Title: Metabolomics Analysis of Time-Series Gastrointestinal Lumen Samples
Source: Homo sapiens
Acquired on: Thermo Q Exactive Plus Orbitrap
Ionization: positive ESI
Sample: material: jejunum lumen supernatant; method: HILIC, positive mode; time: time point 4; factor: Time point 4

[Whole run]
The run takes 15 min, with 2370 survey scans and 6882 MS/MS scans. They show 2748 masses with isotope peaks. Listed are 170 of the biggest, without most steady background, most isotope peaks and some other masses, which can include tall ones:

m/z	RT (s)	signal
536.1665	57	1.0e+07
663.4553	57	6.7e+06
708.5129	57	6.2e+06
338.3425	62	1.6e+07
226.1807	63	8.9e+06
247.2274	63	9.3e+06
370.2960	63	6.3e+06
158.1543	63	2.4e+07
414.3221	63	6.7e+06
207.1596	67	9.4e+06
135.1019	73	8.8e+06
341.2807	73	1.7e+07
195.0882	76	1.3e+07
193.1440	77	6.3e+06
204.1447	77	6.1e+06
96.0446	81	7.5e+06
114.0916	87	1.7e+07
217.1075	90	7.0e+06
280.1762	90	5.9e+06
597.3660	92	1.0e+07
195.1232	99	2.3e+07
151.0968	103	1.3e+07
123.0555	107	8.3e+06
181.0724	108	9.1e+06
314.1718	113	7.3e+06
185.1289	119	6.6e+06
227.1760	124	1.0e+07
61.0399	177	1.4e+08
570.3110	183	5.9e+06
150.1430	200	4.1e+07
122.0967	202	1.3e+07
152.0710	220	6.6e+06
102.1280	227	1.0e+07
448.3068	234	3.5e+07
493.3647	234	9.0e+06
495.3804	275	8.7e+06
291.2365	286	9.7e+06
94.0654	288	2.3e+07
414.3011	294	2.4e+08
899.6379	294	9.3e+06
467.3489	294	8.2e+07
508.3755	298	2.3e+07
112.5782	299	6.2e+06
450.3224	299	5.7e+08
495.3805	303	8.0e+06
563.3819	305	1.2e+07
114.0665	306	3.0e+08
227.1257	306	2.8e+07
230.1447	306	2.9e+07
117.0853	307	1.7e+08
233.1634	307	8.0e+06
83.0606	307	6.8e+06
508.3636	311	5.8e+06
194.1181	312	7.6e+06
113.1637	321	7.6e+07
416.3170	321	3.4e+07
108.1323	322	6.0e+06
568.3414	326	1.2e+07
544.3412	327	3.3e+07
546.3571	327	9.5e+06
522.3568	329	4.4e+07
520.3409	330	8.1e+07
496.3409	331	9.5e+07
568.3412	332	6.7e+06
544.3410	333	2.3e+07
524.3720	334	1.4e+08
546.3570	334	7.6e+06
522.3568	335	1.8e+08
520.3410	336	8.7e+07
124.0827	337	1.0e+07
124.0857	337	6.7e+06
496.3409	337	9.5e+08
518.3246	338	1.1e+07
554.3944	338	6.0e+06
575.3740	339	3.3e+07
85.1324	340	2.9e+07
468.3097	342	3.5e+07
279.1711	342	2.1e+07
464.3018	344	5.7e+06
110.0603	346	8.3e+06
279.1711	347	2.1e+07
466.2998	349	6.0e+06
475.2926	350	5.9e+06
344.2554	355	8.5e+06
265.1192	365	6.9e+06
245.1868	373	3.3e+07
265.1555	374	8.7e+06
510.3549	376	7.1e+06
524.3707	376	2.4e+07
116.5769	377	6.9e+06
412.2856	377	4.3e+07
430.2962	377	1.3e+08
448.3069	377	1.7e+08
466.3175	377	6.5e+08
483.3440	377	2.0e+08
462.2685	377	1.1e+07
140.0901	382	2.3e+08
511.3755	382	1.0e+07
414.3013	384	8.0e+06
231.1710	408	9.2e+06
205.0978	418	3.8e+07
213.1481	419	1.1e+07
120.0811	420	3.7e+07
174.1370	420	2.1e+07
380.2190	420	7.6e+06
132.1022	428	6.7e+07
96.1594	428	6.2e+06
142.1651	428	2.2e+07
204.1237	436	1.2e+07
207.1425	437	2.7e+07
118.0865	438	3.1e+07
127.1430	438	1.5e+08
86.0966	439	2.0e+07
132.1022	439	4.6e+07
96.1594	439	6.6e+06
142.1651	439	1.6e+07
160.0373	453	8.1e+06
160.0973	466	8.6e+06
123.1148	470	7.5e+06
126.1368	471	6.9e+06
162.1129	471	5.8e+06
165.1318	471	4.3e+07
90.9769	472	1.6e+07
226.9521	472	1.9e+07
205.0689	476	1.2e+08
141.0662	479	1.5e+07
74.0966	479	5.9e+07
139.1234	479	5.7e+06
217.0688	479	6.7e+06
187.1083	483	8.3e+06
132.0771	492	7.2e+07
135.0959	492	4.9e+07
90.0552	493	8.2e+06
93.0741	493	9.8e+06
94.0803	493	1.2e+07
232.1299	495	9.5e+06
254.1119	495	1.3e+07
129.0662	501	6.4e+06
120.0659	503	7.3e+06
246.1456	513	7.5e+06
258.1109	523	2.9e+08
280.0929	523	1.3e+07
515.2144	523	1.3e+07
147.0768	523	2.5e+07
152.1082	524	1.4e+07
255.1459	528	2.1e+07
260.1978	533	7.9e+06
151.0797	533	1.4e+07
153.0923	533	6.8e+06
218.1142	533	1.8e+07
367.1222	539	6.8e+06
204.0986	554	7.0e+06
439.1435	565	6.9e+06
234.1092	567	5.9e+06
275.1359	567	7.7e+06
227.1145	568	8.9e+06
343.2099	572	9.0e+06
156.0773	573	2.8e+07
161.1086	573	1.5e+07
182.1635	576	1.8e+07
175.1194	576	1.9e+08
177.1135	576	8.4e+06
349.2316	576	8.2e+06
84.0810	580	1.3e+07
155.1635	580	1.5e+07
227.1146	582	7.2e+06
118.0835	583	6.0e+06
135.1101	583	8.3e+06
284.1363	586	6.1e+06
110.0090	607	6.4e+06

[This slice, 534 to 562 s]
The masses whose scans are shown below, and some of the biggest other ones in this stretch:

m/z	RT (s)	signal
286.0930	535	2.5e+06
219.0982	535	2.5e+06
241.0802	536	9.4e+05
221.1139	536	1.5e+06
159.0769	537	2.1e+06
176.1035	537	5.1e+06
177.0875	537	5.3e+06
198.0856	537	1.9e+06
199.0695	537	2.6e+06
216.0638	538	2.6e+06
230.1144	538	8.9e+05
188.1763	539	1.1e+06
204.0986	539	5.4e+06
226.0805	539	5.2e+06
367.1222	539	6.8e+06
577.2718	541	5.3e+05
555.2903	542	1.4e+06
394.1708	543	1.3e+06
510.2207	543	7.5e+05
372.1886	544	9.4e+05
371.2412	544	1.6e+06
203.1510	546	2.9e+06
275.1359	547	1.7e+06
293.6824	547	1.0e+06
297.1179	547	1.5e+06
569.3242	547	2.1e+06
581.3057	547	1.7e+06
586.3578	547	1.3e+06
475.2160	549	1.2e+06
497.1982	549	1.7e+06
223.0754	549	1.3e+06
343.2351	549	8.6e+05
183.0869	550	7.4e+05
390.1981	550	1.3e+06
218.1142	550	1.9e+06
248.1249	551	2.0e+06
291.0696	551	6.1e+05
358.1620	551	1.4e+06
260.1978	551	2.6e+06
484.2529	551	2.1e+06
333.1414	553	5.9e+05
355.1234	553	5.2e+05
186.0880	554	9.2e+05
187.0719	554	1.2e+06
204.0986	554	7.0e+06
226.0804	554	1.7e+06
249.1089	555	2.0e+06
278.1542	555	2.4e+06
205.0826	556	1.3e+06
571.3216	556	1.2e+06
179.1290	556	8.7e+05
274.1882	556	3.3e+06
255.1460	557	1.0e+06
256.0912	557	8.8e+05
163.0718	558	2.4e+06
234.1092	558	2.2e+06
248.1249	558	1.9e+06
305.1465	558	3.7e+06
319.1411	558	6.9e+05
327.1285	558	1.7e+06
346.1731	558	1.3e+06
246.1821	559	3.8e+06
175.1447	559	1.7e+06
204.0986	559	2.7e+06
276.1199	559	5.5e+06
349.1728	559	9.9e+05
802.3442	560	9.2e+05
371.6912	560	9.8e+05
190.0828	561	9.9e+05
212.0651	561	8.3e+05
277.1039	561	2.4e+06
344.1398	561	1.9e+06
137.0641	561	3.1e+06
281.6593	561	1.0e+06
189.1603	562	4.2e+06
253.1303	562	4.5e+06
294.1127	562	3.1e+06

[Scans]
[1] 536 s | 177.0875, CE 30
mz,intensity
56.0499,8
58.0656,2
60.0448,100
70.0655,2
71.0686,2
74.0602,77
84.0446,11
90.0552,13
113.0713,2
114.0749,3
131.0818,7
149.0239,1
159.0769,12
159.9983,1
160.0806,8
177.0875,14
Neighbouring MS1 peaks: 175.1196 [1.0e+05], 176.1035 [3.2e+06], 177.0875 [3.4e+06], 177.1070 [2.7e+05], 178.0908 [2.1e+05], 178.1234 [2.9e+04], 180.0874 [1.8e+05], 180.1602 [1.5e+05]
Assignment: Tentatively H-ser-ala-oh, CC(NC(=O)C(N)CO)C(=O)O or a related isomer (C6H12N2O4, [M+H]+). Likely class: Carboxylic acids and derivatives.
Peaks:
  177.0875 precursor
  159.0769 C6H11N2O3+ (H2O lost)
  131.0818 C5H11N2O2+ (CH2O2 lost)
  90.0552 C3H8NO2+ (C3H5NO2 lost)
  84.0446 C4H6NO+ (C2H7NO3 lost)
  74.0602 C3H8NO+
  60.0448 C2H6NO+
  56.0499 C3H6N+

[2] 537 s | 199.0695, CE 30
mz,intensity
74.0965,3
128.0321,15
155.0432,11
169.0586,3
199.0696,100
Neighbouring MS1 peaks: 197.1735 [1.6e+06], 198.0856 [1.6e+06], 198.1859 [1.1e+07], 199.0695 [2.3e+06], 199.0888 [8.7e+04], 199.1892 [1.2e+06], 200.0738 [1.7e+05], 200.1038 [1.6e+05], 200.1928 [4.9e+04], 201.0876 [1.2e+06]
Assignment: Elutes with scan 1, and together they fit one molecule, C6H12N2O4, as [M+H]+ there and [M+Na]+ here. The ion is then C6H12N2NaO4+.
Peaks:
  199.0696 precursor
  169.0586 C5H10N2NaO3+ (CH2O lost)
  155.0432 C4H8N2NaO3+ (C2H4O lost)
  128.0321 C3H7NNaO3+ (C3H5NO lost)
  74.0965 C4H12N+

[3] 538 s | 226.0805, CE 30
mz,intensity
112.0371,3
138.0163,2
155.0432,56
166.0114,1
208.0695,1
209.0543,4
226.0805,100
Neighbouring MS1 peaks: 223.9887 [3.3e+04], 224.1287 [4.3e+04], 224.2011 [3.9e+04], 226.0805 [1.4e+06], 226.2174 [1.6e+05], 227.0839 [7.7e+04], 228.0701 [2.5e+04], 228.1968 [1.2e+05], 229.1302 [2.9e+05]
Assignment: Ion C7H13N3NaO4+, likely [M+Na]+ of C7H13N3O4; structure open. Likely class: Carboxylic acids and derivatives.
Structure candidates for C7H13N3O4 [M+Na]+, most likely first:
  ala-asn, CC(N)C(=O)NC(CC(N)=O)C(=O)O, p=0.26
  Asn-Ala, CC(NC(=O)C(N)CC(N)=O)C(=O)O, p=0.07
  none of these, p=0.67
Peaks:
  226.0805 precursor
  209.0543 C7H10N2NaO4+ (NH3 lost)
  155.0432 C4H8N2NaO3+ (C3H5NO lost)
  112.0371 C3H7NNaO2+

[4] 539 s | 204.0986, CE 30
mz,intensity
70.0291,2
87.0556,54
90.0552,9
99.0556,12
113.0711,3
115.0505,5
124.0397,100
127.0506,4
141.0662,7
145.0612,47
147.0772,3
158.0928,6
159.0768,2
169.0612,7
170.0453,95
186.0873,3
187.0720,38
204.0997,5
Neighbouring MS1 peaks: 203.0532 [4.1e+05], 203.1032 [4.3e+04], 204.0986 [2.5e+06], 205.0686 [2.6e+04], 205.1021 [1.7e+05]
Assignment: Appears at about the same time as scan 3, and together they fit one molecule, C7H13N3O4, as [M+Na]+ there and [M+H]+ here. Tentatively Asn-Ala, CC(NC(=O)C(N)CC(N)=O)C(=O)O or a related isomer (C7H13N3O4, [M+H]+).
Peaks:
  204.0997 precursor
  187.0720 C7H11N2O4+ (NH3 lost)
  169.0612 C7H9N2O3+ (H2O + NH3 lost)
  158.0928 C6H12N3O2+ (CH2O2 lost)
  145.0612 C5H9N2O3+ (C2H5NO lost)
  141.0662 C6H9N2O2+ (CH5NO2 lost)
  127.0506 C5H7N2O2+ (C2H7NO2 lost)
  124.0397 C6H6NO2+
  115.0505 C4H7N2O2+ (C3H7NO2 lost)
  99.0556 C4H7N2O+
  90.0552 C3H8NO2+
  87.0556 C3H7N2O+

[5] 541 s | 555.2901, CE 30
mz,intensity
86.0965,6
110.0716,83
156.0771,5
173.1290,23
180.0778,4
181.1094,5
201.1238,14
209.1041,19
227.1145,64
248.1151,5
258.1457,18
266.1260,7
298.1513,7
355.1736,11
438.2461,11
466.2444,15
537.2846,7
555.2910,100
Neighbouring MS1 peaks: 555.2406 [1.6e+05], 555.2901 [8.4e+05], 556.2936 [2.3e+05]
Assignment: Ion C23H39N8O8+, likely [M+H]+ of C23H38N8O8; structure open. Likely class: Polypeptides.
Peaks:
  555.2910 precursor
  438.2461 C19H32N7O5+
  355.1736 C14H23N6O5+
  266.1260 C11H16N5O3+
  258.1457 C11H20N3O4+
  248.1151 C11H14N5O2+
  227.1145 C9H15N4O3+
  209.1041 C9H13N4O2+
  201.1238 C9H17N2O3+
  181.1094 C8H13N4O+
  180.0778 C8H10N3O2+
  173.1290 C8H17N2O2+
  156.0771 C6H10N3O2+
  110.0716 C5H8N3+
  86.0965 C5H12N+

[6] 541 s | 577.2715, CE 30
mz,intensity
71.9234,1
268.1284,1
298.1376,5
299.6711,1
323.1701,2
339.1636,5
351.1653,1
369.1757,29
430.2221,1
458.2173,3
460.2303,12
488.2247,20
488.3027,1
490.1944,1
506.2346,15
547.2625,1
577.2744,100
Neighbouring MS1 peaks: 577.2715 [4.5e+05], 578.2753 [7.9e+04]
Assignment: Appears at about the same time as scan 5, and together they fit one molecule, C23H38N8O8, as [M+H]+ there and [M+Na]+ here. The ion is then C23H38N8NaO8+.
Peaks:
  577.2744 precursor
  547.2625 C22H36N8NaO7+ (CH2O lost)
  506.2346 C20H33N7NaO7+ (C3H5NO lost)
  488.2247 C20H31N7NaO6+ (C3H7NO2 lost)
  458.2173 C21H28N7O5+
  339.1636 C10H23N6O7+
  298.1376 C11H21N3NaO5+

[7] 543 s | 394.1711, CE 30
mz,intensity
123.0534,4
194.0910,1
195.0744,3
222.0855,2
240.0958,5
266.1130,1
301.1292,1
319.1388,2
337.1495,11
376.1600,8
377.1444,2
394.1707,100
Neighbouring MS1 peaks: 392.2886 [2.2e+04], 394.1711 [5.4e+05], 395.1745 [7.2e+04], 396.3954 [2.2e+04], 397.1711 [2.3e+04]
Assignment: Ion C15H25N5NaO6+, likely [M+Na]+ of C15H25N5O6; structure open.
Structure candidates for C15H25N5O6 [M+Na]+, most likely first:
  CC(NC(=O)C(N)CCC(N)=O)C(=O)N1CCCC1C(=O)NCC(=O)O (in silico), p=0.23
  none of these, p=0.77
Peaks:
  394.1707 precursor
  377.1444 C15H22N4NaO6+ (NH3 lost)
  376.1600 C15H23N5NaO5+ (H2O lost)
  337.1495 C13H22N4NaO5+ (C2H3NO lost)
  319.1388 C13H20N4NaO4+ (C2H5NO2 lost)
  240.0958 C8H15N3NaO4+
  222.0855 C8H13N3NaO3+
  195.0744 C7H12N2NaO3+
  194.0910 C7H13N3NaO2+
  123.0534 C4H8N2NaO+

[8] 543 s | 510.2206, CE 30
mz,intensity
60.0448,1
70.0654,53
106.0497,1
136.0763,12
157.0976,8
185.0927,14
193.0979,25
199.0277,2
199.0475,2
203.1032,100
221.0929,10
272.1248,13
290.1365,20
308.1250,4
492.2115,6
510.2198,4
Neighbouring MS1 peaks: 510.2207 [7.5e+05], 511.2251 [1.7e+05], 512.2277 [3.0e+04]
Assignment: Ion C22H32N5O9+, likely [M+H]+ of C22H31N5O9; structure open.
Structure candidates for C22H31N5O9 [M+H]+, most likely first:
  NCC(=O)NC(Cc1ccc(O)cc1)C(=O)NC(CO)C(=O)N1CCCC1C(=O)NC(CO)C(=O)O (in silico), p=0.21
  none of these, p=0.79
Peaks:
  510.2198 precursor
  492.2115 C22H30N5O8+ (H2O lost)
  308.1250 C14H18N3O5+
  272.1248 C11H18N3O5+
  221.0929 C11H13N2O3+
  203.1032 C8H15N2O4+
  193.0979 C10H13N2O2+
  185.0927 C8H13N2O3+
  157.0976 C7H13N2O2+
  136.0763 C8H10NO+
  70.0654 C4H8N+

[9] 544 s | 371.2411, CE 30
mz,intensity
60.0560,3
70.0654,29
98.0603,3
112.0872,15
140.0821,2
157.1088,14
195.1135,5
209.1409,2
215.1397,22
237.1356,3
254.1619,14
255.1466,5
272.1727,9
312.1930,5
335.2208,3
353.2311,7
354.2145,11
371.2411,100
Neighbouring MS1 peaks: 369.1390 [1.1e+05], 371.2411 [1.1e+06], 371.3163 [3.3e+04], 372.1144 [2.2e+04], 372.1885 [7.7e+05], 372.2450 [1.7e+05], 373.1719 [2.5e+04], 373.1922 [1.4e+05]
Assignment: Ion C16H31N6O4+, likely [M+H]+ of C16H30N6O4; structure open. Likely class: Carboxylic acids and derivatives.
Structure candidates for C16H30N6O4 [M+H]+, most likely first:
  Arg-Pro-Val, CC(C)C(NC(=O)C1CCCN1C(=O)C(N)CCCN=C(N)N)C(=O)O, p=0.47
  none of these, p=0.53
Peaks:
  371.2411 precursor
  354.2145 C16H28N5O4+ (NH3 lost)
  353.2311 C16H29N6O3+ (H2O lost)
  335.2208 C16H27N6O2+ (2 H2O lost)
  312.1930 C15H26N3O4+ (CH5N3 lost)
  272.1727 C11H22N5O3+ (C5H9NO lost)
  255.1466 C11H19N4O3+
  254.1619 C11H20N5O2+
  237.1356 C11H17N4O2+
  215.1397 C10H19N2O3+
  209.1409 C10H17N4O+
  195.1135 C10H15N2O2+
  157.1088 C6H13N4O+
  140.0821 C6H10N3O+
  112.0872 C5H10N3+
  98.0603 C5H8NO+
  70.0654 C4H8N+

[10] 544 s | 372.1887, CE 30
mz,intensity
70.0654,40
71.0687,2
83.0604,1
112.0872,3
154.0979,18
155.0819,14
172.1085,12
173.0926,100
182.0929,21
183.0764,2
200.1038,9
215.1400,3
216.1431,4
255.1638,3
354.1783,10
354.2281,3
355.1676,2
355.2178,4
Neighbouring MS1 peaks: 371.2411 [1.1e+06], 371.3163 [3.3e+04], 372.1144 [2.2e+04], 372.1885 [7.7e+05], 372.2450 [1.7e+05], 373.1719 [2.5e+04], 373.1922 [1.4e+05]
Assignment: Appears at about the same time as scan 7, and together they fit one molecule, C15H25N5O6, as [M+Na]+ there and [M+H]+ here. So this ion is probably C15H26N5O6+.
Structure candidates for C15H25N5O6 [M+H]+, most likely first:
  CC(NC(=O)C(N)CCC(N)=O)C(=O)N1CCCC1C(=O)NCC(=O)O (in silico), p=0.19
  none of these, p=0.81
Peaks:
  354.1783 C15H24N5O5+ (H2O lost)
  200.1038 C8H14N3O3+
  182.0929 C8H12N3O2+
  173.0926 C7H13N2O3+
  172.1085 C7H14N3O2+
  155.0819 C7H11N2O2+
  154.0979 C7H12N3O+
  70.0654 C4H8N+

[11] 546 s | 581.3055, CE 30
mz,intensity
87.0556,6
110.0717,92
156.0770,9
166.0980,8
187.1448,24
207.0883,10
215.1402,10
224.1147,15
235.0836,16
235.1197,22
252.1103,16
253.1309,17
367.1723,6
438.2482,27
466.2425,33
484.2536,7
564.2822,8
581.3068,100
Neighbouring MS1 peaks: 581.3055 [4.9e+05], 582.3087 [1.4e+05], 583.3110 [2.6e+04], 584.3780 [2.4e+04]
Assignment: Ion C25H41N8O8+, likely [M+H]+ of C25H40N8O8; structure open. Likely class: Polypeptides.
Structure candidates for C25H40N8O8 [M+H]+, most likely first:
  CC(C)CC(NC(=O)C(N)C(C)O)C(=O)NC(CC(N)=O)C(=O)NC(Cc1cnc[nH]1)C(=O)N1CCCC1C(=O)O (in silico), p=0.06
  CCC(C)C(NC(=O)C(N)C(C)O)C(=O)NC(CC(N)=O)C(=O)NC(Cc1cnc[nH]1)C(=O)N1CCCC1C(=O)O (in silico), p=0.04
  none of these, p=0.90
Peaks:
  581.3068 precursor
  484.2536 C20H34N7O7+ (C5H7NO lost)
  466.2425 C20H32N7O6+
  367.1723 C15H23N6O5+
  253.1309 C11H17N4O3+
  252.1103 C10H14N5O3+
  235.1197 C11H15N4O2+
  235.0836 C10H11N4O3+
  224.1147 C9H14N5O2+
  215.1402 C10H19N2O3+
  207.0883 C9H11N4O2+
  187.1448 C9H19N2O2+
  166.0980 C8H12N3O+
  156.0770 C6H10N3O2+
  110.0717 C5H8N3+
  87.0556 C3H7N2O+

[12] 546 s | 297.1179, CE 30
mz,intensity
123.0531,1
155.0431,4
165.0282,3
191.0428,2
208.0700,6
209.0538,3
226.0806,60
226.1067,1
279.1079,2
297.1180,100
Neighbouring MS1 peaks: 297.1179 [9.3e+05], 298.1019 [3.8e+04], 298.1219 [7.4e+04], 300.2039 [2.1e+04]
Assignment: Ion C10H18N4NaO5+, likely [M+Na]+ of C10H18N4O5; structure open.
Structure candidates for C10H18N4O5 [M+Na]+, most likely first:
  Ala-Asn-Ala, CC(N)C(=O)NC(CC(N)=O)C(=O)NC(C)C(=O)O, p=0.22
  none of these, p=0.78
Peaks:
  297.1180 precursor
  279.1079 C10H16N4NaO4+ (H2O lost)
  226.0806 C7H13N3NaO4+ (C3H5NO lost)
  209.0538 C7H10N2NaO4+ (C3H8N2O lost)
  208.0700 C7H11N3NaO3+ (C3H7NO2 lost)
  165.0282 C5H6N2NaO3+
  155.0431 C4H8N2NaO3+

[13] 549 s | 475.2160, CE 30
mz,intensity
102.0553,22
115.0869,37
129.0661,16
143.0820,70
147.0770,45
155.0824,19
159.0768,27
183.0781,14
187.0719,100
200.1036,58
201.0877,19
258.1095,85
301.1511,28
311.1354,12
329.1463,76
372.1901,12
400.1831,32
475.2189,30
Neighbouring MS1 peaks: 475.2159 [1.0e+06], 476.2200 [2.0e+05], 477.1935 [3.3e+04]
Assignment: Ion C18H31N6O9+, likely [M+H]+ of C18H30N6O9; structure open.
Peaks:
  475.2189 precursor
  400.1831 C16H26N5O7+ (C2H5NO2 lost)
  329.1463 C13H21N4O6+
  301.1511 C12H21N4O5+
  258.1095 C10H16N3O5+
  201.0877 C8H13N2O4+
  200.1036 C8H14N3O3+
  187.0719 C7H11N2O4+
  159.0768 C6H11N2O3+
  155.0824 C7H11N2O2+
  147.0770 C5H11N2O3+
  143.0820 C6H11N2O2+
  129.0661 C5H9N2O2+
  115.0869 C5H11N2O+
  102.0553 C4H8NO2+

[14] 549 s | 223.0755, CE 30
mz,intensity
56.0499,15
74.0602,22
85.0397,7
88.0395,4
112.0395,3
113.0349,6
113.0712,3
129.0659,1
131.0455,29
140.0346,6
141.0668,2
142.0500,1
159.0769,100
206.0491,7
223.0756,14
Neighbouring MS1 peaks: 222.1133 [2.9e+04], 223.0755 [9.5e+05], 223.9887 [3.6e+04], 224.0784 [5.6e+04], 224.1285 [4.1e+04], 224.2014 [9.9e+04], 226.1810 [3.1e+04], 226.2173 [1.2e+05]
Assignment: Ion C7H15N2O4S+, likely [M+H]+ of C7H14N2O4S; structure open. Likely class: Carboxylic acids and derivatives.
Structure candidates for C7H14N2O4S [M+H]+, most likely first:
  2-[[(2S)-2-amino-4-methylsulfinylbutanoyl]amino]acetic acid, CS(=O)CCC(N)C(=O)NCC(=O)O (in silico), p=0.17
  none of these, p=0.83
Peaks:
  223.0756 precursor
  206.0491 C7H12NO4S+ (NH3 lost)
  159.0769 C6H11N2O3+ (CH4OS lost)
  140.0346 C6H6NO3+
  131.0455 C4H7N2O3+ (C3H8OS lost)
  113.0349 C4H5N2O2+
  85.0397 C3H5N2O+
  74.0602 C3H8NO+
  56.0499 C3H6N+

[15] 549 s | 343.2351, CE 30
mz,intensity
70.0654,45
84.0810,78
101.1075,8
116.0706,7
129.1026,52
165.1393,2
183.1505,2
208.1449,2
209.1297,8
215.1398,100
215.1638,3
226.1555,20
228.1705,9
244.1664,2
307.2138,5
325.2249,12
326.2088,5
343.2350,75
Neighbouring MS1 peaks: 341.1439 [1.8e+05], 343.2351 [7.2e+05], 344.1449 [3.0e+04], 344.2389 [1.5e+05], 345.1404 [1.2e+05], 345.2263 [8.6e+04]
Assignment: Tentatively Lys-Val-Pro, CC(C)C(NC(=O)C(N)CCCCN)C(=O)N1CCCC1C(=O)O or a related isomer (C16H30N4O4, [M+H]+).
Peaks:
  343.2350 precursor
  326.2088 C16H28N3O4+ (NH3 lost)
  325.2249 C16H29N4O3+ (H2O lost)
  307.2138 C16H27N4O2+ (2 H2O lost)
  228.1705 C11H22N3O2+
  226.1555 C11H20N3O2+
  215.1398 C10H19N2O3+
  209.1297 C11H17N2O2+
  129.1026 C6H13N2O+
  116.0706 C5H10NO2+
  101.1075 C5H13N2+
  84.0810 C5H10N+
  70.0654 C4H8N+

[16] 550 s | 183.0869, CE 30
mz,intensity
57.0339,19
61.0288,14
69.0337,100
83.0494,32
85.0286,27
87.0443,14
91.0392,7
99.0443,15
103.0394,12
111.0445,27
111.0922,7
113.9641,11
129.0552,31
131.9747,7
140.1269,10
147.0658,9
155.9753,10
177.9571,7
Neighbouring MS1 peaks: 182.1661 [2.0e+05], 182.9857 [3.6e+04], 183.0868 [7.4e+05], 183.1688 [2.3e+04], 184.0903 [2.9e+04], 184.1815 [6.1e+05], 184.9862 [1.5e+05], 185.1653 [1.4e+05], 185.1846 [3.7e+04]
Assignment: Level 3: C6H14O6 | [M+H]+ | Mannitol or isomer | OCC(O)C(O)C(O)C(O)CO.
Peaks:
  147.0658 C6H11O4+ (2 H2O lost)
  129.0552 C6H9O3+ (3 H2O lost)
  111.0445 C6H7O2+
  103.0394 C4H7O3+
  99.0443 C5H7O2+
  91.0392 C3H7O3+ (C3H8O3 lost)
  87.0443 C4H7O2+
  85.0286 C4H5O2+
  83.0494 C5H7O+
  69.0337 C4H5O+
  61.0288 C2H5O2+
  57.0339 C3H5O+

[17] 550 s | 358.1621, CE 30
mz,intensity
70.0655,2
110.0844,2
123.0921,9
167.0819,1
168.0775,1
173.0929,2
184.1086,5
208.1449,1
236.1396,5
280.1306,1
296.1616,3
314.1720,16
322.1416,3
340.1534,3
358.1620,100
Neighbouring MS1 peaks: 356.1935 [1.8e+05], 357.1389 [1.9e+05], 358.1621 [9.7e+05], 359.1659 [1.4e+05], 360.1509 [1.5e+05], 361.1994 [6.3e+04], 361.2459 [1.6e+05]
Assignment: Ion formula C15H24N3O7+; adduct and structure open.
Peaks:
  358.1620 precursor
  322.1416 C15H20N3O5+ (2 H2O lost)
  314.1720 C14H24N3O5+ (CO2 lost)
  296.1616 C14H22N3O4+ (CH2O3 lost)
  280.1306 C13H18N3O4+ (C2H6O3 lost)
  236.1396 C12H18N3O2+
  184.1086 C8H14N3O2+
  173.0929 C7H13N2O3+
  168.0775 C7H10N3O2+
  167.0819 C8H11N2O2+
  123.0921 C7H11N2+
  70.0655 C4H8N+

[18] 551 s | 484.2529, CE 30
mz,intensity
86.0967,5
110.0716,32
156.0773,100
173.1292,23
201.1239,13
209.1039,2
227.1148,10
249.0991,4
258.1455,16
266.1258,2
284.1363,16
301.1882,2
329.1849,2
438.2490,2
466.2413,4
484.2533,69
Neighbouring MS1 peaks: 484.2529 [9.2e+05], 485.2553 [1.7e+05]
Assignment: Ion C20H34N7O7+, likely [M+H]+ of C20H33N7O7; structure open. Likely class: Polypeptides.
Peaks:
  484.2533 precursor
  466.2413 C20H32N7O6+ (H2O lost)
  284.1363 C11H18N5O4+
  258.1455 C11H20N3O4+
  249.0991 C11H13N4O3+
  227.1148 C9H15N4O3+
  201.1239 C9H17N2O3+
  173.1292 C8H17N2O2+
  156.0773 C6H10N3O2+
  110.0716 C5H8N3+
  86.0967 C5H12N+

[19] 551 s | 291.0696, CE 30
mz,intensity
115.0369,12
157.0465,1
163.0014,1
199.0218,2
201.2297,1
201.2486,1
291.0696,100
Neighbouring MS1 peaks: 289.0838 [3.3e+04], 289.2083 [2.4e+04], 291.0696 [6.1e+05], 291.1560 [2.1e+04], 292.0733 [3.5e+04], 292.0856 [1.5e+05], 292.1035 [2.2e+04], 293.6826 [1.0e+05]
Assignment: Ion C9H16NaO9+, likely [M+Na]+ of C9H16O9; structure open.
Structure candidates for C9H16O9 [M+Na]+, most likely first:
  O=C(O)C1OC(OCC(O)CO)C(O)C(O)C1O (in silico), p=0.09
  O=C(O)C1OC(OC(CO)CO)C(O)C(O)C1O (in silico), p=0.08
  none of these, p=0.83
Peaks:
  291.0696 precursor
  199.0218 C6H8NaO6+ (C3H8O3 lost)
  115.0369 C3H8NaO3+

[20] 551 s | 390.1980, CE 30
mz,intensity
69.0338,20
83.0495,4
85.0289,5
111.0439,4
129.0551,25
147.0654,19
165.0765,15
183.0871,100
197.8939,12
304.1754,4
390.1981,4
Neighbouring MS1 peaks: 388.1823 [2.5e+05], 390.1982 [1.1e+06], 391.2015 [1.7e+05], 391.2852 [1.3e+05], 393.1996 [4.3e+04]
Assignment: Ion C14H32NO11+, likely [M+NH4]+ of C14H28O11; structure open.
Peaks:
  390.1981 precursor
  183.0871 C6H15O6+
  165.0765 C6H13O5+
  147.0654 C6H11O4+
  129.0551 C6H9O3+
  85.0289 C4H5O2+
  83.0495 C5H7O+
  69.0338 C4H5O+

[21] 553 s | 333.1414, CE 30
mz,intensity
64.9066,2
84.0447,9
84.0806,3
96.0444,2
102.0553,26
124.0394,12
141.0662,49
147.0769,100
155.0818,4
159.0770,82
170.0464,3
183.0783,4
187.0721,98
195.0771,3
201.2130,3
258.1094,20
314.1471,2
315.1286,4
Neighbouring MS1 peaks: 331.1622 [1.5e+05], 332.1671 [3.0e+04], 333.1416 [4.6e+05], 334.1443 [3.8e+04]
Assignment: Ion C12H21N4O7+, likely [M+H]+ of C12H20N4O7; structure open.
Peaks:
  258.1094 C10H16N3O5+ (C2H5NO2 lost)
  187.0721 C7H11N2O4+
  159.0770 C6H11N2O3+
  155.0818 C7H11N2O2+
  147.0769 C5H11N2O3+
  141.0662 C6H9N2O2+
  124.0394 C6H6NO2+
  102.0553 C4H8NO2+
  84.0447 C4H6NO+

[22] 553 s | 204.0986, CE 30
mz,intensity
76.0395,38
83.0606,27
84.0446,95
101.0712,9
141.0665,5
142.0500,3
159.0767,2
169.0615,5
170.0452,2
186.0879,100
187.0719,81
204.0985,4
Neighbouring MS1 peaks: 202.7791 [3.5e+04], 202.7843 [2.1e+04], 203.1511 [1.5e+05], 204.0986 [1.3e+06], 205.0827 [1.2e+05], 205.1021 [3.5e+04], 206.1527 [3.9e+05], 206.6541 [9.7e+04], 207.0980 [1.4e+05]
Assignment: Tentatively NC(=O)CCC(N)C(=O)NCC(=O)O or a related isomer (C7H13N3O4, [M+H]+). Likely class: Carboxylic acids and derivatives.
Peaks:
  204.0985 precursor
  187.0719 C7H11N2O4+ (NH3 lost)
  186.0879 C7H12N3O3+ (H2O lost)
  169.0615 C7H9N2O3+ (H2O + NH3 lost)
  141.0665 C6H9N2O2+ (CH5NO2 lost)
  101.0712 C4H9N2O+
  84.0446 C4H6NO+
  83.0606 C4H7N2+
  76.0395 C2H6NO2+

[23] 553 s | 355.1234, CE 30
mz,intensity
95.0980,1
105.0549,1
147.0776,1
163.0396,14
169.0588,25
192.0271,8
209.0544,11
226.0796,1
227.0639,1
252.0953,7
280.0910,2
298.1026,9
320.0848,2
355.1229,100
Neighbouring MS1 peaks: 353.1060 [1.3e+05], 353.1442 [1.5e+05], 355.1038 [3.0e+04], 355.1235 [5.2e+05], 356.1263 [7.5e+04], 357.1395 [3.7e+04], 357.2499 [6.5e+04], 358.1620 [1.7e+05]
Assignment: Appears at about the same time as scan 21, and together they fit one molecule, C12H20N4O7, as [M+H]+ there and [M+Na]+ here. That would make the ion C12H20N4NaO7+.
Peaks:
  355.1229 precursor
  298.1026 C10H17N3NaO6+ (C2H3NO lost)
  280.0910 C10H15N3NaO5+ (C2H5NO2 lost)
  252.0953 C9H15N3NaO4+
  227.0639 C7H12N2NaO5+
  226.0796 C7H13N3NaO4+
  209.0544 C7H10N2NaO4+
  192.0271 C7H7NNaO4+
  169.0588 C5H10N2NaO3+
  163.0396 C9H7O3+

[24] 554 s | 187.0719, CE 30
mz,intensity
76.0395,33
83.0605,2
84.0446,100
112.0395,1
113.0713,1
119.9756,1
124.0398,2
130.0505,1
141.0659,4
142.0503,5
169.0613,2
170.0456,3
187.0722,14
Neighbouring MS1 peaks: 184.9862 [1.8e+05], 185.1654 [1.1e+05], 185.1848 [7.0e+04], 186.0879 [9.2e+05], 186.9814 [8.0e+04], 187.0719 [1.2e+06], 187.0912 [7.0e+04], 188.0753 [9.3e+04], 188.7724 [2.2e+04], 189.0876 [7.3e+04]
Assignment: Appears at about the same time as scan 22, and the two masses fit one molecule, C7H13N3O4, as [M+H]+ there and [M+H-NH3]+ here. The ion is then C7H11N2O4+.
Peaks:
  187.0722 precursor
  142.0503 C6H8NO3+ (CH3NO lost)
  84.0446 C4H6NO+
  76.0395 C2H6NO2+

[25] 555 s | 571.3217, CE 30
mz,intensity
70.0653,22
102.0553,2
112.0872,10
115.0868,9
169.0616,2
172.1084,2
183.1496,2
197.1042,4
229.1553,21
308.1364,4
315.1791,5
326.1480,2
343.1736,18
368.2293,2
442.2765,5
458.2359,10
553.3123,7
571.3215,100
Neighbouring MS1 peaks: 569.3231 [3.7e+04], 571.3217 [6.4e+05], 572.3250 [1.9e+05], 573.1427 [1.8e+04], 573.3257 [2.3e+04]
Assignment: Ion C24H43N8O8+, likely [M+H]+ of C24H42N8O8; structure open.
Peaks:
  571.3215 precursor
  553.3123 C24H41N8O7+ (H2O lost)
  458.2359 C18H32N7O7+
  343.1736 C13H23N6O5+
  326.1480 C15H22N2O6+•
  315.1791 C12H23N6O4+
  308.1364 C13H18N5O4+
  229.1553 C11H21N2O3+
  197.1042 C8H13N4O2+
  183.1496 C10H19N2O+
  172.1084 C7H14N3O2+
  169.0616 C7H9N2O3+
  115.0868 C5H11N2O+
  112.0872 C5H10N3+
  102.0553 C4H8NO2+
  70.0653 C4H8N+

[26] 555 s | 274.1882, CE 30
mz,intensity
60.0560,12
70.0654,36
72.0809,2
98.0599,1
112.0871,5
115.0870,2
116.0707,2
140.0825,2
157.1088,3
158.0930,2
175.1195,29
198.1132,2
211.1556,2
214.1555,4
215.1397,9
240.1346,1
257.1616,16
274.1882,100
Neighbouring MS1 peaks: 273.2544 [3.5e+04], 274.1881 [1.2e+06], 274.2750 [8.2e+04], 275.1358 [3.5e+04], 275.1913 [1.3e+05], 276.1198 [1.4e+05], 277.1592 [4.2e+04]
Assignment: Ion C11H24N5O3+, likely [M+H]+ of C11H23N5O3; structure open.
Structure candidates for C11H23N5O3 [M+H]+, most likely first:
  Arg-Val, CC(C)C(NC(=O)C(N)CCCNC(=N)N)C(=O)O, p=0.20
  none of these, p=0.80
Peaks:
  274.1882 precursor
  257.1616 C11H21N4O3+ (NH3 lost)
  215.1397 C10H19N2O3+ (CH5N3 lost)
  214.1555 C10H20N3O2+ (CH4N2O lost)
  211.1556 C10H19N4O+ (CH5NO2 lost)
  175.1195 C6H15N4O2+ (C5H9NO lost)
  158.0930 C6H12N3O2+
  157.1088 C6H13N4O+
  140.0825 C6H10N3O+
  116.0707 C5H10NO2+
  115.0870 C5H11N2O+
  112.0871 C5H10N3+
  72.0809 C4H10N+
  70.0654 C4H8N+

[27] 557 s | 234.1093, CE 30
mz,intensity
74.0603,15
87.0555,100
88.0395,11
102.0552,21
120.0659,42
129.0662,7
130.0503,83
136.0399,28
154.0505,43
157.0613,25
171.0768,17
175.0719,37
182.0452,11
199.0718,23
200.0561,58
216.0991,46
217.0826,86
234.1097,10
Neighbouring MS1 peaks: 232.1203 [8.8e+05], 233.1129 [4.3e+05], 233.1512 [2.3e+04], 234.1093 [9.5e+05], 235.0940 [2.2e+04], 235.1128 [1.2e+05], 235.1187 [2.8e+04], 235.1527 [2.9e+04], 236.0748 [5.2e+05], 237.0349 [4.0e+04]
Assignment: Tentatively Asn-Thr, CC(O)C(NC(=O)C(N)CC(N)=O)C(=O)O or a related isomer (C8H15N3O5, [M+H]+).
Peaks:
  234.1097 precursor
  217.0826 C8H13N2O5+ (NH3 lost)
  216.0991 C8H14N3O4+ (H2O lost)
  199.0718 C8H11N2O4+ (H2O + NH3 lost)
  175.0719 C6H11N2O4+ (C2H5NO lost)
  171.0768 C7H11N2O3+ (CH5NO2 lost)
  157.0613 C6H9N2O3+ (C2H7NO2 lost)
  154.0505 C7H8NO3+
  136.0399 C7H6NO2+
  130.0503 C5H8NO3+
  129.0662 C5H9N2O2+
  120.0659 C4H10NO3+
  102.0552 C4H8NO2+
  88.0395 C3H6NO2+
  87.0555 C3H7N2O+
  74.0603 C3H8NO+

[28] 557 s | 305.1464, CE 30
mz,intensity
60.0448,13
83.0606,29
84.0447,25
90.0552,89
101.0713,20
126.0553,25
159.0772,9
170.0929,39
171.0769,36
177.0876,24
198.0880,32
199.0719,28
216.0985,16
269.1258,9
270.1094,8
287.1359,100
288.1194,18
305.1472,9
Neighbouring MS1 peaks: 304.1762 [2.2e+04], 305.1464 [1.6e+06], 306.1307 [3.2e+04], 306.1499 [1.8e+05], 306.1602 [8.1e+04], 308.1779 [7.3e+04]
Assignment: Ion C11H21N4O6+, likely [M+H]+ of C11H20N4O6; structure open.
Structure candidates for C11H20N4O6 [M+H]+, most likely first:
  Gln-Ser-Ala, CC(NC(=O)C(CO)NC(=O)C(N)CCC(N)=O)C(=O)O, p=0.44
  none of these, p=0.56
Peaks:
  305.1472 precursor
  288.1194 C11H18N3O6+ (NH3 lost)
  287.1359 C11H19N4O5+ (H2O lost)
  270.1094 C11H16N3O5+ (H2O + NH3 lost)
  269.1258 C11H17N4O4+ (2 H2O lost)
  216.0985 C8H14N3O4+ (C3H7NO2 lost)
  199.0719 C8H11N2O4+
  198.0880 C8H12N3O3+
  177.0876 C6H13N2O4+
  171.0769 C7H11N2O3+
  170.0929 C7H12N3O2+
  159.0772 C6H11N2O3+
  126.0553 C6H8NO2+
  101.0713 C4H9N2O+
  90.0552 C3H8NO2+
  84.0447 C4H6NO+
  83.0606 C4H7N2+
  60.0448 C2H6NO+

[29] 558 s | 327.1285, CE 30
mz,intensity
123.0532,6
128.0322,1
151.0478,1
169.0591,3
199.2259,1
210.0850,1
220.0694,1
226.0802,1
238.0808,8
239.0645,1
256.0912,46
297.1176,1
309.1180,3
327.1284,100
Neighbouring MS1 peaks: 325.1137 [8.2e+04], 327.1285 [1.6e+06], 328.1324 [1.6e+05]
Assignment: Comes out with scan 28, and the two masses fit one molecule, C11H20N4O6, as [M+H]+ there and [M+Na]+ here. So this ion is probably C11H20N4NaO6+.
Peaks:
  327.1284 precursor
  309.1180 C11H18N4NaO5+ (H2O lost)
  256.0912 C8H15N3NaO5+ (C3H5NO lost)
  238.0808 C8H13N3NaO4+ (C3H7NO2 lost)
  169.0591 C5H10N2NaO3+
  123.0532 C4H8N2NaO+

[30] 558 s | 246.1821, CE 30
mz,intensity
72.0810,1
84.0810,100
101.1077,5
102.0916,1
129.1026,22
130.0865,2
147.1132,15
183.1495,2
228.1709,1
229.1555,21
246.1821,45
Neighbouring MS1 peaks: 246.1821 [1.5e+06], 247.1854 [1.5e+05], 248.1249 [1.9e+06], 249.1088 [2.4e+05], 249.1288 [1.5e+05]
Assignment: Ion C11H24N3O3+, likely [M+H]+ of C11H23N3O3; structure open.
Peaks:
  246.1821 precursor
  229.1555 C11H21N2O3+ (NH3 lost)
  147.1132 C6H15N2O2+ (C5H9NO lost)
  129.1026 C6H13N2O+
  101.1077 C5H13N2+
  84.0810 C5H10N+

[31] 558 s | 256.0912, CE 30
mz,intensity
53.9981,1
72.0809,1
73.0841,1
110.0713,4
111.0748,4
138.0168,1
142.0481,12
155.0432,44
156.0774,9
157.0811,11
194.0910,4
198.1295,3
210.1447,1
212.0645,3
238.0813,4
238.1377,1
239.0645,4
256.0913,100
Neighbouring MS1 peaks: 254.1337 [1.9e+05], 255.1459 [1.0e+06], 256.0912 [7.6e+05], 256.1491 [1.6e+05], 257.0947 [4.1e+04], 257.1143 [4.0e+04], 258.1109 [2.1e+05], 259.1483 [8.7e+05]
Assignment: Elutes with scan 27, and together they fit one molecule, C8H15N3O5, as [M+H]+ there and [M+Na]+ here. The ion is then C8H15N3NaO5+.
Structure candidates for C8H15N3O5 [M+Na]+, most likely first:
  Asn-Thr, CC(O)C(NC(=O)C(N)CC(N)=O)C(=O)O, p=0.15
  none of these, p=0.85
Peaks:
  256.0913 precursor
  239.0645 C8H12N2NaO5+ (NH3 lost)
  238.0813 C8H13N3NaO4+ (H2O lost)
  212.0645 C6H11N3NaO4+ (C2H4O lost)
  194.0910 C7H13N3NaO2+ (CH2O3 lost)
  156.0774 C6H10N3O2+
  155.0432 C4H8N2NaO3+
  142.0481 C4H9NNaO3+
  110.0713 C5H8N3+

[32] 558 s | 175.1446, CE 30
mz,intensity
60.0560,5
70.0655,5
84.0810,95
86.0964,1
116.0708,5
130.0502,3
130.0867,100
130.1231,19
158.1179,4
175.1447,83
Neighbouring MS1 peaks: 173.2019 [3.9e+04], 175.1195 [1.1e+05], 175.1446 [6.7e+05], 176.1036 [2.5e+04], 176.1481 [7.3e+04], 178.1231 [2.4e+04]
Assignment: Ion C8H19N2O2+, likely [M+H]+ of C8H18N2O2; structure open.
Structure candidates for C8H18N2O2 [M+H]+, most likely first:
  N6,N6-Dimethyllysine, CN(C)CCCCC(N)C(=O)O, p=0.38
  2-amino-6-(ethylamino)hexanoic acid, CCNCCCCC(N)C(=O)O, p=0.05
  none of these, p=0.57
Peaks:
  175.1447 precursor
  130.1231 C7H16NO+ (CH3NO lost)
  130.0867 C6H12NO2+ (C2H7N lost)
  116.0708 C5H10NO2+ (C3H9N lost)
  84.0810 C5H10N+ (C3H9NO2 lost)
  70.0655 C4H8N+

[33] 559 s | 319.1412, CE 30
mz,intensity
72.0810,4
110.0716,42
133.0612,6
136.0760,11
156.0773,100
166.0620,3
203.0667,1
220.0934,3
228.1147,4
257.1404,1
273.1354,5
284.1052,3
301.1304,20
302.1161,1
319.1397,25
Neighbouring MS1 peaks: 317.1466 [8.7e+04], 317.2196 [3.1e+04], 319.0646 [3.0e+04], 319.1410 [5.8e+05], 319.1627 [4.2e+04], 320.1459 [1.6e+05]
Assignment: [M+H]+ of C15H18N4O4; probably YH dipeptide, NC(Cc1ccc(O)cc1)C(=O)NC(Cc1cnc[nH]1)C(=O)O or a near isomer.
Peaks:
  319.1397 precursor
  301.1304 C15H17N4O3+ (H2O lost)
  273.1354 C14H17N4O2+ (CH2O2 lost)
  156.0773 C6H10N3O2+
  136.0760 C8H10NO+
  133.0612 C4H9N2O3+
  110.0716 C5H8N3+
  72.0810 C4H10N+

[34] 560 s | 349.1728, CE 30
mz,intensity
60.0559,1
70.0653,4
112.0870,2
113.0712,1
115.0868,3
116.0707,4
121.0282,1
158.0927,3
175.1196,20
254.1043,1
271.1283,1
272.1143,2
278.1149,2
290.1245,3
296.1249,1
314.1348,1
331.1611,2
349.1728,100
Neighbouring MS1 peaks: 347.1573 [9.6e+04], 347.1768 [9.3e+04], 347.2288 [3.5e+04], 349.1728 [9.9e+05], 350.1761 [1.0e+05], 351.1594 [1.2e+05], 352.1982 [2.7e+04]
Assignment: Ion C13H25N4O7+, likely [M+H]+ of C13H24N4O7; structure open.
Structure candidates for C13H24N4O7 [M+H]+, most likely first:
  N=C(N)NCCCC(NC(=O)C1(O)CC(O)C(O)C(O)C1)C(=O)O (in silico), p=0.23
  none of these, p=0.77
Peaks:
  349.1728 precursor
  331.1611 C13H23N4O6+ (H2O lost)
  314.1348 C13H20N3O6+ (H2O + NH3 lost)
  296.1249 C13H18N3O5+ (2 H2O + NH3 lost)
  290.1245 C12H20NO7+ (CH5N3 lost)
  278.1149 C13H16N3O4+
  272.1143 C12H18NO6+ (CH7N3O lost)
  175.1196 C6H15N4O2+
  158.0927 C6H12N3O2+
  116.0707 C5H10NO2+
  115.0868 C5H11N2O+
  113.0712 C5H9N2O+
  112.0870 C5H10N3+
  70.0653 C4H8N+

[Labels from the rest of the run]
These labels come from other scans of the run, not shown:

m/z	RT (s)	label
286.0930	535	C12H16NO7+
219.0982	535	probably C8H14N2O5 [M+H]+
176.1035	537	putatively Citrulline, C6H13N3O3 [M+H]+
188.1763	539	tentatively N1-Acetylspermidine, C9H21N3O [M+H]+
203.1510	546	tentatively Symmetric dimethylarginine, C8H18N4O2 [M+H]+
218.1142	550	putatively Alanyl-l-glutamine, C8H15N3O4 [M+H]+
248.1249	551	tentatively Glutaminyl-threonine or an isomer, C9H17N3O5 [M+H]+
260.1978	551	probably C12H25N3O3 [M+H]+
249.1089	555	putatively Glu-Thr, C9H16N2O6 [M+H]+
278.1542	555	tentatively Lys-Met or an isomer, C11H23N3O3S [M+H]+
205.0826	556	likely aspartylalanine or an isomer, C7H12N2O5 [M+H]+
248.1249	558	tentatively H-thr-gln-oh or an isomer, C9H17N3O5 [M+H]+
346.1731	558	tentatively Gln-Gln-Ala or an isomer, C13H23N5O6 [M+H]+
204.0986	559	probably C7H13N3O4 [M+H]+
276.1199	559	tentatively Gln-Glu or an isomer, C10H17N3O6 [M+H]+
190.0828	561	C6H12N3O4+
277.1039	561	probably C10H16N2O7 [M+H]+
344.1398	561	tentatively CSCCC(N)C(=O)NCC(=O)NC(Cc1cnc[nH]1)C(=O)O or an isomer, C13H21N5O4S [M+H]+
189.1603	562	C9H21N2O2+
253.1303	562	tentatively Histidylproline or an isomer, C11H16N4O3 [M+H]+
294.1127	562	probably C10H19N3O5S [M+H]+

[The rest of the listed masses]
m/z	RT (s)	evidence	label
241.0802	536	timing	probably [M+Na]+ of the molecule that gives 219.0982 (C8H14N2O5)
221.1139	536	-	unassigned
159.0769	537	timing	probably [M+H-NH3]+ of the molecule that gives 176.1035 (putatively Citrulline)
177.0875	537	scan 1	tentatively H-ser-ala-oh or an isomer, C6H12N2O4 [M+H]+
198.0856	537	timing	probably [M+Na]+ of the molecule that gives 176.1035 (putatively Citrulline)
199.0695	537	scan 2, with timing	probably [M+Na]+ of the molecule that gives 177.0875 (tentatively H-ser-ala-oh or an isomer)
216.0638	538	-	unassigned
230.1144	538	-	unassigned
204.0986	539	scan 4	tentatively Asn-Ala or an isomer, C7H13N3O4 [M+H]+
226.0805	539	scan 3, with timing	probably [M+Na]+ of the molecule that gives 204.0986 (tentatively Asn-Ala or an isomer)
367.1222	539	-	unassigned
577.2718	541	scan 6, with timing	probably [M+Na]+ of the molecule that gives 555.2903 (C23H38N8O8)
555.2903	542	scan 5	probably C23H38N8O8 [M+H]+
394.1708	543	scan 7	probably C15H25N5O6 [M+Na]+
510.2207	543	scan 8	probably C22H31N5O9 [M+H]+
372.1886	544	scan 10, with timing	probably [M+H]+ of the molecule that gives 394.1708 (C15H25N5O6)
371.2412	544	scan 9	probably C16H30N6O4 [M+H]+
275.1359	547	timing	probably [M+H]+ of the molecule that gives 297.1179 (C10H18N4O5)
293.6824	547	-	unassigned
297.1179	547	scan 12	probably C10H18N4O5 [M+Na]+
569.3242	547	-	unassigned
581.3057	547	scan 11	probably C25H40N8O8 [M+H]+
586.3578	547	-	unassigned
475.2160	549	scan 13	probably C18H30N6O9 [M+H]+
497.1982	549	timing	probably [M+Na]+ of the molecule that gives 475.2160 (C18H30N6O9)
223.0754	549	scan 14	probably C7H14N2O4S [M+H]+
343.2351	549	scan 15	tentatively Lys-Val-Pro or an isomer, C16H30N4O4 [M+H]+
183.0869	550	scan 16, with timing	tentatively Mannitol or an isomer, C6H14O6 [M+H]+, though it may just be an in-source fragment of the molecule that gives 390.1981 (C14H28O11)
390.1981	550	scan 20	probably C14H28O11 [M+NH4]+
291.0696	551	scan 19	probably C9H16O9 [M+Na]+
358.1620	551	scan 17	C15H24N3O7+
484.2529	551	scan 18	probably C20H33N7O7 [M+H]+
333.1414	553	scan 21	probably C12H20N4O7 [M+H]+
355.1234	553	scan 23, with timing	probably [M+Na]+ of the molecule that gives 333.1414 (C12H20N4O7)
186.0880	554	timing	probably [M+H-H2O]+ of the molecule that gives 204.0986 (tentatively NC(=O)CCC(N)C(=O)NCC(=O)O or an isomer)
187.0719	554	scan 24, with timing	probably [M+H-H2O]+ of the molecule that gives 205.0826 (likely aspartylalanine or an isomer)
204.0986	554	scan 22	tentatively NC(=O)CCC(N)C(=O)NCC(=O)O or an isomer, C7H13N3O4 [M+H]+
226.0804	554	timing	probably [M+Na]+ of the molecule that gives 204.0986 (tentatively NC(=O)CCC(N)C(=O)NCC(=O)O or an isomer)
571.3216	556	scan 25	probably C24H42N8O8 [M+H]+
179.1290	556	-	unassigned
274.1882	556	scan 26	probably C11H23N5O3 [M+H]+
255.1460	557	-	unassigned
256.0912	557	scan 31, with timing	probably [M+Na]+ of the molecule that gives 234.1092 (tentatively Asn-Thr or an isomer)
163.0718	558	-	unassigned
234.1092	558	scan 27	tentatively Asn-Thr or an isomer, C8H15N3O5 [M+H]+
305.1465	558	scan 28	probably C11H20N4O6 [M+H]+
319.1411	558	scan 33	likely YH dipeptide or an isomer, C15H18N4O4 [M+H]+
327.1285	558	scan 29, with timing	probably [M+Na]+ of the molecule that gives 305.1465 (C11H20N4O6)
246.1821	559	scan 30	probably C11H23N3O3 [M+H]+
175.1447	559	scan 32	probably C8H18N2O2 [M+H]+
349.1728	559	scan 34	probably C13H24N4O7 [M+H]+
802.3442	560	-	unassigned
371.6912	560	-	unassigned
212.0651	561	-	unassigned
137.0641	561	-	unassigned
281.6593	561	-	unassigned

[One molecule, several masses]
- At 535 s, 2 masses probably come from one molecule, C8H14N2O5: 219.0982 [M+H]+ and 241.0802 [M+Na]+.
- At 537 s, 3 masses probably come from one molecule, putatively Citrulline (C6H13N3O3): 176.1035 [M+H]+, 198.0856 [M+Na]+ and 159.0769 [M+H-NH3]+.
- At 537 s, 2 masses probably come from one molecule, tentatively H-ser-ala-oh or an isomer (C6H12N2O4): 177.0875 [M+H]+ and 199.0695 [M+Na]+.
- At 539 s, 2 masses probably come from one molecule, tentatively Asn-Ala or an isomer (C7H13N3O4): 204.0986 [M+H]+ and 226.0805 [M+Na]+.
- At 542 s, 2 masses probably come from one molecule, C23H38N8O8: 555.2903 [M+H]+ and 577.2718 [M+Na]+.
- At 543 s, 2 masses probably come from one molecule, C15H25N5O6: 394.1708 [M+Na]+ and 372.1886 [M+H]+.
- At 547 s, 2 masses probably come from one molecule, C10H18N4O5: 297.1179 [M+Na]+ and 275.1359 [M+H]+.
- At 549 s, 2 masses probably come from one molecule, C18H30N6O9: 475.2160 [M+H]+ and 497.1982 [M+Na]+.
- At 553 s, 2 masses probably come from one molecule, C12H20N4O7: 333.1414 [M+H]+ and 355.1234 [M+Na]+.
- At 554 s, 3 masses probably come from one molecule, tentatively NC(=O)CCC(N)C(=O)NCC(=O)O or an isomer (C7H13N3O4): 204.0986 [M+H]+, 226.0804 [M+Na]+ and 186.0880 [M+H-H2O]+.
- At 556 s, 2 masses probably come from one molecule, likely aspartylalanine or an isomer (C7H12N2O5): 205.0826 [M+H]+ and 187.0719 [M+H-H2O]+.
- At 558 s, 2 masses probably come from one molecule, tentatively Asn-Thr or an isomer (C8H15N3O5): 234.1092 [M+H]+ and 256.0912 [M+Na]+.
- At 558 s, 2 masses probably come from one molecule, C11H20N4O6: 305.1465 [M+H]+ and 327.1285 [M+Na]+.